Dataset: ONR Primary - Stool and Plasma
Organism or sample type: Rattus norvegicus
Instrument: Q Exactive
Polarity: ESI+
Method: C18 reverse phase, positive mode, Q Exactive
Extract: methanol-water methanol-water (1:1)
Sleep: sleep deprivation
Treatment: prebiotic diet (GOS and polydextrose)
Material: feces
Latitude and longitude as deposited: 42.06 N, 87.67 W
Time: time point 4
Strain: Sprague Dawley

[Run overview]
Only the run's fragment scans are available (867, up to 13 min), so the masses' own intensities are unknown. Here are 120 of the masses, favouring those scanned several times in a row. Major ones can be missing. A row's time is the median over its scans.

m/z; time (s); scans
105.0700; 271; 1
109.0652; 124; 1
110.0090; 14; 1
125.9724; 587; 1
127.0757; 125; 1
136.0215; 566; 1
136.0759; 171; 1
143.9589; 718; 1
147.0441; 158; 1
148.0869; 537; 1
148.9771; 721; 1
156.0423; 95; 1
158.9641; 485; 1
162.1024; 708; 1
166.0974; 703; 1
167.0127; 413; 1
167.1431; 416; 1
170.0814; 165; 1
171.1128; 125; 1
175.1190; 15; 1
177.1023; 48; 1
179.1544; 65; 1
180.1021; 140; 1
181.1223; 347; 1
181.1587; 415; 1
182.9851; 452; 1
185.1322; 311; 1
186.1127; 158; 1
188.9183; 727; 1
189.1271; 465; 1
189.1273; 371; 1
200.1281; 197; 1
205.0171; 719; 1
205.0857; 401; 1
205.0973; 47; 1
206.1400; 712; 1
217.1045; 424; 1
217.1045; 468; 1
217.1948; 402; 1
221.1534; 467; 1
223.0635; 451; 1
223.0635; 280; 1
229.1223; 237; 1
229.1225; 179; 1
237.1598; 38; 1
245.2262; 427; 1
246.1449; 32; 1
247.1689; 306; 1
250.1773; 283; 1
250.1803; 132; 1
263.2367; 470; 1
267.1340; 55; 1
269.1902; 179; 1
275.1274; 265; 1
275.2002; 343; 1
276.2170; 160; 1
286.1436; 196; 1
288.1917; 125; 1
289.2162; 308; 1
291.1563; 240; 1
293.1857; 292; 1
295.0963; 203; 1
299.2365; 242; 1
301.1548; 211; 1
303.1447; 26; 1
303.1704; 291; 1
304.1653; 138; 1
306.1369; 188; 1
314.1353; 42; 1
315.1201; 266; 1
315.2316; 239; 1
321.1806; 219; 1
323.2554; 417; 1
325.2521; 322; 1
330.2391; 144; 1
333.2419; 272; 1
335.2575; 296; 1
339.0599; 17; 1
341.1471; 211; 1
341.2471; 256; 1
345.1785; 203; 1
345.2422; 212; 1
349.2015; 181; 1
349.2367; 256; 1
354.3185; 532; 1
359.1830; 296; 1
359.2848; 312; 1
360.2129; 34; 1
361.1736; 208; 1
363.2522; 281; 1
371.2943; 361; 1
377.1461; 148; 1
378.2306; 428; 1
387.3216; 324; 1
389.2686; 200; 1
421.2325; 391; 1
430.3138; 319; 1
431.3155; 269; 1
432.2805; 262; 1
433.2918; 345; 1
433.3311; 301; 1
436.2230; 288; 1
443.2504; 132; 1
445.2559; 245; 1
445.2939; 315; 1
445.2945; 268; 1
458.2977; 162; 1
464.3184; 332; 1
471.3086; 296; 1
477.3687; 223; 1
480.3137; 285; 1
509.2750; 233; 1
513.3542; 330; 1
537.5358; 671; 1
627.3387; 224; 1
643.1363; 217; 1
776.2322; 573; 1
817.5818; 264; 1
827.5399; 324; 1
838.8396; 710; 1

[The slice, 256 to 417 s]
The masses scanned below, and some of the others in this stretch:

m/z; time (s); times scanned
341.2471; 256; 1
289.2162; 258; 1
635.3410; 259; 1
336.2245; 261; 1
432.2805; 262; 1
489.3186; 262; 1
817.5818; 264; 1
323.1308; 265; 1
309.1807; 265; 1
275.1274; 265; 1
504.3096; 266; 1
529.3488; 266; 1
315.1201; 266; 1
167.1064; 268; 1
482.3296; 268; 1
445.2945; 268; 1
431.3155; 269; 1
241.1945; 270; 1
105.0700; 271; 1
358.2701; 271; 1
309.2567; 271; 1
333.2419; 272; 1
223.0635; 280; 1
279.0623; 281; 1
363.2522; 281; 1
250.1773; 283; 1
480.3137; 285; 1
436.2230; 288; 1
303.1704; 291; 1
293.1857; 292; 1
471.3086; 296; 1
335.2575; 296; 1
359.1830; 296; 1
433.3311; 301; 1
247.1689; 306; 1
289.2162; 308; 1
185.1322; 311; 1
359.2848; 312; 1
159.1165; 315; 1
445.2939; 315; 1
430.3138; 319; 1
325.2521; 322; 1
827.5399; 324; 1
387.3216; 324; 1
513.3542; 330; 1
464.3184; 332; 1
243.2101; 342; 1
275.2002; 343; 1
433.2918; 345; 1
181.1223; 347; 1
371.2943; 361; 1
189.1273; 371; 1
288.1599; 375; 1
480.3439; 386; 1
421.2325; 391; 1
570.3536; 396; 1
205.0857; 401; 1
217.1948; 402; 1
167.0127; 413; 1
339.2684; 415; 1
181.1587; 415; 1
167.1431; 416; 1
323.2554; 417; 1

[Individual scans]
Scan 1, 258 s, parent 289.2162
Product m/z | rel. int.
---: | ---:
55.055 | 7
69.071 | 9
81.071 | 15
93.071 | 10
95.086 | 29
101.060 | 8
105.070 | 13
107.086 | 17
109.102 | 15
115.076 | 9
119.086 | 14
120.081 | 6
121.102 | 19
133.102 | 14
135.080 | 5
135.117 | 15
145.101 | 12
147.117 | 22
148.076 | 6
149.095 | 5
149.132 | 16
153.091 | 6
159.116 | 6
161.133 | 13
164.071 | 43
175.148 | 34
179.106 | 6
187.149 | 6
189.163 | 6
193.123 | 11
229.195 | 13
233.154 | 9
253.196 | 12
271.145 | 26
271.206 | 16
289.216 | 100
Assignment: Precursor loses H2O to 271.206, 2 H2O to 253.196, C4H8 to 233.154, C2H4O2 to 229.195. Low-mass fragments fit 161.133 C12H17+, 149.132 C11H17+, 147.117 C11H15+, 145.101 C11H13+, 135.117 C10H15+, 135.080 C9H11O+, 133.102 C10H13+, 121.102 C9H13+, 119.086 C9H11+, 115.076 C6H11O2+, 109.102 C8H13+, 107.086 C8H11+, 105.070 C8H9+, 101.060 C5H9O2+, 95.086 C7H11+, 93.071 C7H9+, 81.071 C6H9+. No formula scored well. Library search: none.

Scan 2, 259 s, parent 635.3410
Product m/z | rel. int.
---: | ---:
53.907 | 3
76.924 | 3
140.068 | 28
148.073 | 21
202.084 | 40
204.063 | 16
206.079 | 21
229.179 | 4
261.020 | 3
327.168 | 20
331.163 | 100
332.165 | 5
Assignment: Tentative formulas, best first: C33H48N4NaO7+ 0.10. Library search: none.

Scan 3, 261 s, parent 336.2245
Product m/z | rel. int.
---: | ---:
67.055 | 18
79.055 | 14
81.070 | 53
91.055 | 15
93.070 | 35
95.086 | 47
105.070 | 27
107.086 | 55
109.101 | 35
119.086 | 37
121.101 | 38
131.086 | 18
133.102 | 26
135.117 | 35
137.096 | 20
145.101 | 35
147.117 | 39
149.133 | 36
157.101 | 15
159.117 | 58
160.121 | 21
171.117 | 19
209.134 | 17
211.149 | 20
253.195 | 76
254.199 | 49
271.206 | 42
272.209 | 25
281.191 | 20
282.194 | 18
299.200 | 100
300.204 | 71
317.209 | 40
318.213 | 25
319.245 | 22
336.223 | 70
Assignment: Ion C20H31O4+, likely [M+H]+ of C20H30O4; structure open. The selected precursor is its M+1 isotope peak. (p = 0.80)

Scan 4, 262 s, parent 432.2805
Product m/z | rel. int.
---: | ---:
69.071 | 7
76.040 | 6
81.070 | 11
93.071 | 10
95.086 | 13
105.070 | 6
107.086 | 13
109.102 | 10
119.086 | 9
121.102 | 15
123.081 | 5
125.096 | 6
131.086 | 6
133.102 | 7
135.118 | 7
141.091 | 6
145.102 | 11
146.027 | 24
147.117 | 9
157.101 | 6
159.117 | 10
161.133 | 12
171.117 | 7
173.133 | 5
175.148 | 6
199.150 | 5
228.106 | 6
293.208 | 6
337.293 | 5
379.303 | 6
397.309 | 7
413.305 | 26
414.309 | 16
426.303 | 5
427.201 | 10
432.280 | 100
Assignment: Tentative composition C24H40NaO5+. The selected precursor is its M+1 isotope peak. (p = 0.54)

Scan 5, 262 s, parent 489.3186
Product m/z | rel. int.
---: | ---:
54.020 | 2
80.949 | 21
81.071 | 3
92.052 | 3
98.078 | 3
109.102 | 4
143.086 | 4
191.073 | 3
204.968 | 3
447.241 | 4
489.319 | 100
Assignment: Composition C27H46NaO6+; not identified further. A better scan would help confirm this.

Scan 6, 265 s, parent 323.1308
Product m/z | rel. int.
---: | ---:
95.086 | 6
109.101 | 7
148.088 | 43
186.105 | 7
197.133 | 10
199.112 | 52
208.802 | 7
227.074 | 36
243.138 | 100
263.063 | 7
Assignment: Tentative formulas, best first: C17H23O4S+ 0.89. Top candidate: [M+H]+ of C17H22O4S. Assuming C17H23O4S+: peaks explained: 243.138 C16H19O2+, 227.074 C11H15O3S+, 199.112 C14H15O+, 197.133 C15H17+, 109.101 C8H13+, 95.086 C7H11+. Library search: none.

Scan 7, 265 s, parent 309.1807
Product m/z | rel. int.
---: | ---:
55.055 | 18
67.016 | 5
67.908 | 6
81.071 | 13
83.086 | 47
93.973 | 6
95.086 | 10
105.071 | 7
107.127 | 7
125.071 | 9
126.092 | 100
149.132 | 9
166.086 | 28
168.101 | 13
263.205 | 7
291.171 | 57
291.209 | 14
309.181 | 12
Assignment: Tentative composition C16H25N2O4+. This spectrum alone may not be enough to confirm it. (p = 0.66).
Annotated peaks: 55.055 C4H7+; 81.071 C6H9+; 83.086 C6H11+; 95.086 C7H11+; 105.071 C8H9+; 125.071 C6H9N2O+; 126.092 C7H12NO+; 149.132 C11H17+; 166.086 C9H12NO2+; 168.101 C9H14NO2+; 291.171 C16H23N2O3+ (loss of H2O); 309.181 C16H25N2O4+ precursor

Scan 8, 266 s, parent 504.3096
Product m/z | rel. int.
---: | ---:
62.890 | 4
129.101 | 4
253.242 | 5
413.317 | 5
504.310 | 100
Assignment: Tentative composition C27H47NNaO4S+. Another ion of the same compound would help confirm this.

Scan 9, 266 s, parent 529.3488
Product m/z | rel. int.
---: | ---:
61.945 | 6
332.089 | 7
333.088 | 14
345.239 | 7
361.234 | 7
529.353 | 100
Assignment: Tentative composition C30H50NaO6+. A better scan would help confirm this.

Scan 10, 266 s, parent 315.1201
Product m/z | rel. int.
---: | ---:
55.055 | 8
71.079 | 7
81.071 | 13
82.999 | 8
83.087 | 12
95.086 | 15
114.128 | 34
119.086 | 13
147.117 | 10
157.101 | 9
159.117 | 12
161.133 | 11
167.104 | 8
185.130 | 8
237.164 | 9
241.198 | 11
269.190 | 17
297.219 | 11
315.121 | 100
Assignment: Composition C16H20NaO5+; not identified further. Another ion of the same compound would help confirm this. (p = 0.91).
Annotated peaks: 55.055 C4H7+; 81.071 C6H9+; 83.087 C6H11+; 95.086 C7H11+; 119.086 C9H11+; 147.117 C11H15+; 157.101 C12H13+; 159.117 C12H15+; 161.133 C12H17+; 167.104 C8H16NaO2+; 315.121 C16H20NaO5+ precursor

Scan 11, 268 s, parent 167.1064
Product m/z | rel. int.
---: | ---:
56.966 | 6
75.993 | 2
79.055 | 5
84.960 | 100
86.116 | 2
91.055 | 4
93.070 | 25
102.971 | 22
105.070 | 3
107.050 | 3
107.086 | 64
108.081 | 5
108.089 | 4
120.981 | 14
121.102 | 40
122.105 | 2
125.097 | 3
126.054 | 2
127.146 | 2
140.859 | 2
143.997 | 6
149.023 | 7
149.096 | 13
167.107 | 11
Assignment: Composition C10H15O2+; not identified further. Possibly formed in the source. (p = 1.00).
Annotated peaks: 79.055 C6H7+ (loss of C4H8O2); 93.070 C7H9+ (loss of C3H6O2); 107.086 C8H11+ (loss of C2H4O2); 121.102 C9H13+ (loss of CH2O2); 149.096 C10H13O+ (loss of H2O); 167.107 C10H15O2+ precursor

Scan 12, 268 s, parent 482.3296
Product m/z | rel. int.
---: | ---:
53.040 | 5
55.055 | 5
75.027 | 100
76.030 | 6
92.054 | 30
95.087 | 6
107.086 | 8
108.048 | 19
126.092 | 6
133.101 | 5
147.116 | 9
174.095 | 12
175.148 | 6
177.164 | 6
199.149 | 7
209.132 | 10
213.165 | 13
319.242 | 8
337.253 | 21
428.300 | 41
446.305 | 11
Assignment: Tentatively CSCCNC(=O)CCC(C)C1CCC2C3C(O)CC4CC(O)CCC4(C)C3CC(O)C12C or a related isomer (C27H47NO4S, [M+H]+). (p = 0.52). Likely class: Steroids and steroid derivatives.
Structure candidates for C27H47NO4S [M+H]+, most likely first: 0.40 CSCCNC(=O)CCC(C)C1CCC2C3C(O)CC4CC(O)CCC4(C)C3CC(O)C12C; 0.13 CSCCNC(=O)CCC(C)C1CCC2C3C(O)C(O)C4CC(O)CCC4(C)C3CCC12C; 0.47 not listed
Annotated peaks: 53.040 C4H5+; 75.027 C3H7S+; 92.054 C3H10NS+; 95.087 C7H11+; 107.086 C8H11+; 108.048 C3H10NOS+; 126.092 C7H12NO+; 133.101 C10H13+; 147.116 C11H15+; 174.095 C8H16NOS+; 175.148 C13H19+; 177.164 C13H21+; 199.149 C15H19+; 209.132 C16H17+; 213.165 C16H21+; 319.242 C24H31+; 337.253 C24H33O+; 428.300 C27H42NOS+ (loss of 3 H2O)

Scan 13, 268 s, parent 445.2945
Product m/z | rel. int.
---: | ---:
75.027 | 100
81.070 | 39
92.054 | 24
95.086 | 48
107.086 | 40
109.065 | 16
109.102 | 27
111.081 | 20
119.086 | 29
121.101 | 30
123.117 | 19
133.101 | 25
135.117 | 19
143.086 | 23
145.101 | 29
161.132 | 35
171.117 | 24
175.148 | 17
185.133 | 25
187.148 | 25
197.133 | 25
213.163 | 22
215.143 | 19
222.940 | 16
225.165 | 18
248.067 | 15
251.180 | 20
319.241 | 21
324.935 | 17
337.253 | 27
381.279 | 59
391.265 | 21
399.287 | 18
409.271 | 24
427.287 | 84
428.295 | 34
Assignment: Composition C27H41O5+; not identified further. (p = 0.92).
Structure candidates for C27H40O5 [M+H]+, most likely first: 0.08 calcitriol 26,23-lactone, C=C1C(=CC=C2CCCC3(C)C2CCC3C(C)CC2CC(C)(O)C(=O)O2)CC(O)CC1O; 0.05 CC(CCC(=O)O)C1CCC2C3C(C=O)C(C=O)C4CC(C=O)CCC4(C)C3CCC12C; 0.87 not listed
Annotated peaks: 81.070 C6H9+; 95.086 C7H11+; 107.086 C8H11+; 109.065 C7H9O+; 109.102 C8H13+; 111.081 C7H11O+; 119.086 C9H11+; 121.101 C9H13+; 123.117 C9H15+; 133.101 C10H13+; 135.117 C10H15+; 143.086 C11H11+; 145.101 C11H13+; 161.132 C12H17+; 171.117 C13H15+; 175.148 C13H19+; 185.133 C14H17+; 187.148 C14H19+; 197.133 C15H17+; 213.163 C16H21+; 215.143 C15H19O+; 225.165 C17H21+; 251.180 C19H23+; 337.253 C24H33O+; 381.279 C26H37O2+ (loss of CH2O2 + H2O); 391.265 C27H35O2+ (loss of 3 H2O)

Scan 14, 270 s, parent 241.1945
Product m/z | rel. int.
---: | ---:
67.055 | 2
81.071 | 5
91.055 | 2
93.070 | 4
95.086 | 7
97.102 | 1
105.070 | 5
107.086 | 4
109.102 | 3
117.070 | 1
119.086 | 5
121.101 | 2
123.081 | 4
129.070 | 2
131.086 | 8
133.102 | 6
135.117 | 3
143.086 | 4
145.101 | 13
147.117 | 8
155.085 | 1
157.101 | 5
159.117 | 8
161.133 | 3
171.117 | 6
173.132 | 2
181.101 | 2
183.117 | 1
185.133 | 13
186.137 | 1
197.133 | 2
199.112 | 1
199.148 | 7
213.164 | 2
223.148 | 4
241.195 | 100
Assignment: Ion C18H25+, likely [M+H-2H2O]+ of C18H28O2; structure open. (p = 0.81).
Structure candidates, most likely first: 0.21 19 norandrosterone, CC12CCC3C4CCC(O)CC4CCC3C1CCC2=O as [M+H-2H2O]+; 0.08 CC1=C2CCC3C4=C(CCC3C2CC1)CC(O)CC4 as [M+H-H2O]+; 0.03 CC12CCC3C4=C(CCCC4)CCC3C1CCC2=O as [M+H-H2O]+; 0.68 not listed
Annotated peaks: 67.055 C5H7+; 81.071 C6H9+; 91.055 C7H7+; 93.070 C7H9+; 95.086 C7H11+; 97.102 C7H13+; 105.070 C8H9+; 107.086 C8H11+; 109.102 C8H13+; 117.070 C9H9+; 119.086 C9H11+; 121.101 C9H13+; 129.070 C10H9+; 131.086 C10H11+; 133.102 C10H13+; 135.117 C10H15+; 143.086 C11H11+ (loss of C7H14); 145.101 C11H13+ (loss of C7H12); 147.117 C11H15+ (loss of C7H10); 155.085 C12H11+ (loss of C6H14); 157.101 C12H13+ (loss of C6H12); 159.117 C12H15+ (loss of C6H10); 161.133 C12H17+ (loss of C6H8); 171.117 C13H15+ (loss of C5H10); 173.132 C13H17+ (loss of C5H8); 183.117 C14H15+ (loss of C4H10); 185.133 C14H17+ (loss of C4H8); 197.133 C15H17+ (loss of C3H8); 199.148 C15H19+ (loss of C3H6); 213.164 C16H21+ (loss of C2H4); 241.195 C18H25+ precursor

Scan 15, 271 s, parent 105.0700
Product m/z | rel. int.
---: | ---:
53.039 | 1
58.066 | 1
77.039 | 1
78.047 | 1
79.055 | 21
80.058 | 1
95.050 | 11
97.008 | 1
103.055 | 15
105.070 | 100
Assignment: Composition C8H9+; not identified further.

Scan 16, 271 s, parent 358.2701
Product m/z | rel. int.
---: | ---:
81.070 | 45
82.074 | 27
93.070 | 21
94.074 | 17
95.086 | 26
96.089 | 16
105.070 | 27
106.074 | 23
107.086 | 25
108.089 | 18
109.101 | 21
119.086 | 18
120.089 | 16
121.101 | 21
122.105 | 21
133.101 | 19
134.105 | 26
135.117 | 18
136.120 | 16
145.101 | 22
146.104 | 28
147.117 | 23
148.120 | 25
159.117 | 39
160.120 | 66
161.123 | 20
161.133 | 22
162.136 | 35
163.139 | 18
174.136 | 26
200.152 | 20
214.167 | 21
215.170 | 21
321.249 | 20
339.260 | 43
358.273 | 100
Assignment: Low-mass fragments fit 161.133 C12H17+, 147.117 C11H15+, 145.101 C11H13+, 135.117 C10H15+, 133.101 C10H13+, 121.101 C9H13+, 119.086 C9H11+, 109.101 C8H13+, 107.086 C8H11+, 105.070 C8H9+, 95.086 C7H11+, 93.070 C7H9+, 81.070 C6H9+. No formula scored well. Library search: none.

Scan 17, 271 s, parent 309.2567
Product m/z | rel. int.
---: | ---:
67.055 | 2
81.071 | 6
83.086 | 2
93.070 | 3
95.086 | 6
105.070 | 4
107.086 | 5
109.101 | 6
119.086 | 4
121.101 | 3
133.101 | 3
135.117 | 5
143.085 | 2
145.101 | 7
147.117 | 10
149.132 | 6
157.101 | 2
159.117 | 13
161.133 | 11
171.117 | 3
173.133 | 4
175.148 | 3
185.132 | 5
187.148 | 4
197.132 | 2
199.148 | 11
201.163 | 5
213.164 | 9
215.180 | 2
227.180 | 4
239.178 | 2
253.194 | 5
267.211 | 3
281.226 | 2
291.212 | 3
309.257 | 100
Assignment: Precursor loses C2H4 to 281.226, C3H6 to 267.211, C4H8 to 253.194. Tentative formulas, best first: C23H33+ 0.50. Assuming C23H33+: assigned product ions: 281.226 C21H29+, 267.211 C20H27+, 227.180 C17H23+, 215.180 C16H23+, 213.164 C16H21+, 201.163 C15H21+, 199.148 C15H19+, 197.132 C15H17+, 187.148 C14H19+, 185.132 C14H17+, 175.148 C13H19+, 173.133 C13H17+, 171.117 C13H15+, 161.133 C12H17+, 159.117 C12H15+, 157.101 C12H13+, 149.132 C11H17+, 147.117 C11H15+, 145.101 C11H13+, 143.085 C11H11+, 135.117 C10H15+, 133.101 C10H13+, 121.101 C9H13+, 119.086 C9H11+, 109.101 C8H13+, 107.086 C8H11+, 105.070 C8H9+, 95.086 C7H11+, 93.070 C7H9+, 83.086 C6H11+, 81.071 C6H9+, 67.055 C5H7+. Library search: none.

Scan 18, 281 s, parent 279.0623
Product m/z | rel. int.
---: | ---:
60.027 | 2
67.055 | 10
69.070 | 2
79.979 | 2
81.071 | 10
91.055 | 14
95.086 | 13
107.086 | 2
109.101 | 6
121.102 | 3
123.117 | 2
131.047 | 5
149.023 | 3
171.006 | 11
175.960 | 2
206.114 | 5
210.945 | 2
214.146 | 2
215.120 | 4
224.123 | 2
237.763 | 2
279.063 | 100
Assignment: Low-mass fragments fit 123.117 C9H15+, 121.102 C9H13+, 109.101 C8H13+, 107.086 C8H11+, 95.086 C7H11+, 91.055 C7H7+, 81.071 C6H9+, 69.070 C5H9+, 67.055 C5H7+. Commonly read as 91.055 (benzyl or tropylium), though other structures fit. Tentative formulas, best first: C10H16O7P+ 0.43. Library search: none.

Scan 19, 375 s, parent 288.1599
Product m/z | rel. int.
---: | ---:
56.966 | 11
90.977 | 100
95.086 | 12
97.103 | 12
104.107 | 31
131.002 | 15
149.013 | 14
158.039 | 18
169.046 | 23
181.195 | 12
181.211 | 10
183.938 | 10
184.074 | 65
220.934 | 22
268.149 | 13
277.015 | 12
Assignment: Low-mass fragments fit 104.107 C5H14NO+, 95.086 C7H11+. Commonly read as 104.107 (choline), though other structures fit. No formula scored well. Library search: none.

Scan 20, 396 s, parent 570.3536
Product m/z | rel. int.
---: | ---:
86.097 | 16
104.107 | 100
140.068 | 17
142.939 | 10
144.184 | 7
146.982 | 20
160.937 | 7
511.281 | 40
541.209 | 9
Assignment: Tentatively the lipid LPC 20:2 (C28H54NO7P, [M+Na]+). (p = 0.52).
Annotated peaks: 86.097 C5H12N+; 104.107 C5H14NO+; 140.068 C5H11NNaO2+; 146.982 C2H5NaO4P+; 511.281 C25H45NaO7P+ (loss of C3H9N)

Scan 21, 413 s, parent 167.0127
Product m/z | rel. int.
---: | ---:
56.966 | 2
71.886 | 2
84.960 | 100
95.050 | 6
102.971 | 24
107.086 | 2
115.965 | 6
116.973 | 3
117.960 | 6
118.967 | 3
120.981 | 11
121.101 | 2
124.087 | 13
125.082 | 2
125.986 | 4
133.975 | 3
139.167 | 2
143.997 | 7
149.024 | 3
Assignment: Likely inorganic or metal-containing ion. (p = 0.80)

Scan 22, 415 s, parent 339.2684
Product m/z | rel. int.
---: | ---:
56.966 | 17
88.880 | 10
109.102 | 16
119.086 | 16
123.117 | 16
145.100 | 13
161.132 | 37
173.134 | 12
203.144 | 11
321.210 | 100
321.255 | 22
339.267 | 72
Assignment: Tentative composition C24H35O+. A better scan would help confirm this.

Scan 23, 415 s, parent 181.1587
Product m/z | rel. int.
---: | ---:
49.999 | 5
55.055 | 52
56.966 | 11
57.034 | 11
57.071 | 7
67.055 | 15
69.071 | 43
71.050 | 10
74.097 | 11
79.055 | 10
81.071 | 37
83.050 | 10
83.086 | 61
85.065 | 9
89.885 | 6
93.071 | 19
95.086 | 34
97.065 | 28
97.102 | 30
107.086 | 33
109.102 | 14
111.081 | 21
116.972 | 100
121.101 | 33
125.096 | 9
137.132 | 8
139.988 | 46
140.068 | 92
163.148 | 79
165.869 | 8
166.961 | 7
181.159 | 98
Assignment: Composition C12H21O+; not identified further. (p = 1.00).
Annotated peaks: 55.055 C4H7+; 57.034 C3H5O+; 57.071 C4H9+; 67.055 C5H7+; 69.071 C5H9+; 71.050 C4H7O+; 79.055 C6H7+; 81.071 C6H9+; 83.050 C5H7O+ (loss of C7H14); 83.086 C6H11+ (loss of C6H10O); 85.065 C5H9O+ (loss of C7H12); 93.071 C7H9+ (loss of C5H12O); 95.086 C7H11+ (loss of C5H10O); 97.065 C6H9O+ (loss of C6H12); 97.102 C7H13+ (loss of C5H8O); 107.086 C8H11+ (loss of C4H10O); 109.102 C8H13+ (loss of C4H8O); 111.081 C7H11O+ (loss of C5H10); 121.101 C9H13+ (loss of C3H8O); 125.096 C8H13O+ (loss of C4H8); 137.132 C10H17+ (loss of C2H4O); 163.148 C12H19+ (loss of H2O); 181.159 C12H21O+ precursor

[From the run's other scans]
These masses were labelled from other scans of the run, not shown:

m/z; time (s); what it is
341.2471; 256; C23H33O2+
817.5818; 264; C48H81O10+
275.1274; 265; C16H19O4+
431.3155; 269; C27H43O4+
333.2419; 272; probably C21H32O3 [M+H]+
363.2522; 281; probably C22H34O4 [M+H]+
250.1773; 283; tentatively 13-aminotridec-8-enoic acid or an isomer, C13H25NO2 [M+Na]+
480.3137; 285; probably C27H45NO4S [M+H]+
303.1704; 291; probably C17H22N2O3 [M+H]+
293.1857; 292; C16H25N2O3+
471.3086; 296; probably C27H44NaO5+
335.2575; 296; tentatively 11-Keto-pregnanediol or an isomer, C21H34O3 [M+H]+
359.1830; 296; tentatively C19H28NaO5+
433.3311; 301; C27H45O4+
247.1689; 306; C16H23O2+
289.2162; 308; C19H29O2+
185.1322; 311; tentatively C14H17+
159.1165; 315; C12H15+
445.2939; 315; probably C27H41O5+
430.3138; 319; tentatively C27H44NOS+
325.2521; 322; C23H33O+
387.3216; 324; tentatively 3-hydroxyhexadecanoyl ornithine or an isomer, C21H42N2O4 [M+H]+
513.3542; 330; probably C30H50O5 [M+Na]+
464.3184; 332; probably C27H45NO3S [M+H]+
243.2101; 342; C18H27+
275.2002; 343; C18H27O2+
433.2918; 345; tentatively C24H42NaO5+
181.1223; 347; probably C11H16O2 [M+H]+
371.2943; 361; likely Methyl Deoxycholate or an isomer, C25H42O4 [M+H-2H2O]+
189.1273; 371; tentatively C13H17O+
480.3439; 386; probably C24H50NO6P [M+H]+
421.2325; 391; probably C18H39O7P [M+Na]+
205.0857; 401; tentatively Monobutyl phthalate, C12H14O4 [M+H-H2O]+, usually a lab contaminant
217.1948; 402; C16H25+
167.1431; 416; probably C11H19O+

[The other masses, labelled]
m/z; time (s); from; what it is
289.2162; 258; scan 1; no label
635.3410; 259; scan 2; no label
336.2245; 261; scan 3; perhaps an isotope peak of C20H31O4+
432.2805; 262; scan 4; perhaps an isotope peak of C24H40NaO5+
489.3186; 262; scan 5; probably C27H46NaO6+
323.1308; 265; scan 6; no label
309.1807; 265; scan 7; tentatively C16H25N2O4+
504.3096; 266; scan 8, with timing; probably [M+Na]+ of the molecule that gives 482.3296 (C27H47NO4S)
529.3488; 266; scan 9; tentatively C30H50NaO6+
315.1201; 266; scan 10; probably C16H20NaO5+
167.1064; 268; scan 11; C10H15O2+
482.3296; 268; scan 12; tentatively CSCCNC(=O)CCC(C)C1CCC2C3C(O)CC4CC(O)CCC4(C)C3CC(O)C12C or an isomer, C27H47NO4S [M+H]+
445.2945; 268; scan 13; C27H41O5+
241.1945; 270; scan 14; probably C18H28O2 [M+H-2H2O]+
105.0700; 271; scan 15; probably C8H9+
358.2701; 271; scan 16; no label
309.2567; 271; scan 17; no label
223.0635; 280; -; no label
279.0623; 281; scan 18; no label
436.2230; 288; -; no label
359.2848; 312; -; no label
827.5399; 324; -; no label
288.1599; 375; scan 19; no label
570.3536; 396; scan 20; tentatively LPC 20:2, C28H54NO7P [M+Na]+
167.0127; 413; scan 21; probably an inorganic or metal-containing ion
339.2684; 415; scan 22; tentatively C24H35O+
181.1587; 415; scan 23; C12H21O+
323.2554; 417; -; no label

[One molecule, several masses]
- At 268 s, 2 masses probably come from one molecule, tentatively CSCCNC(=O)CCC(C)C1CCC2C3C(O)CC4CC(O)CCC4(C)C3CC(O)C12C or an isomer (C27H47NO4S): 482.3296 [M+H]+ and 504.3096 [M+Na]+.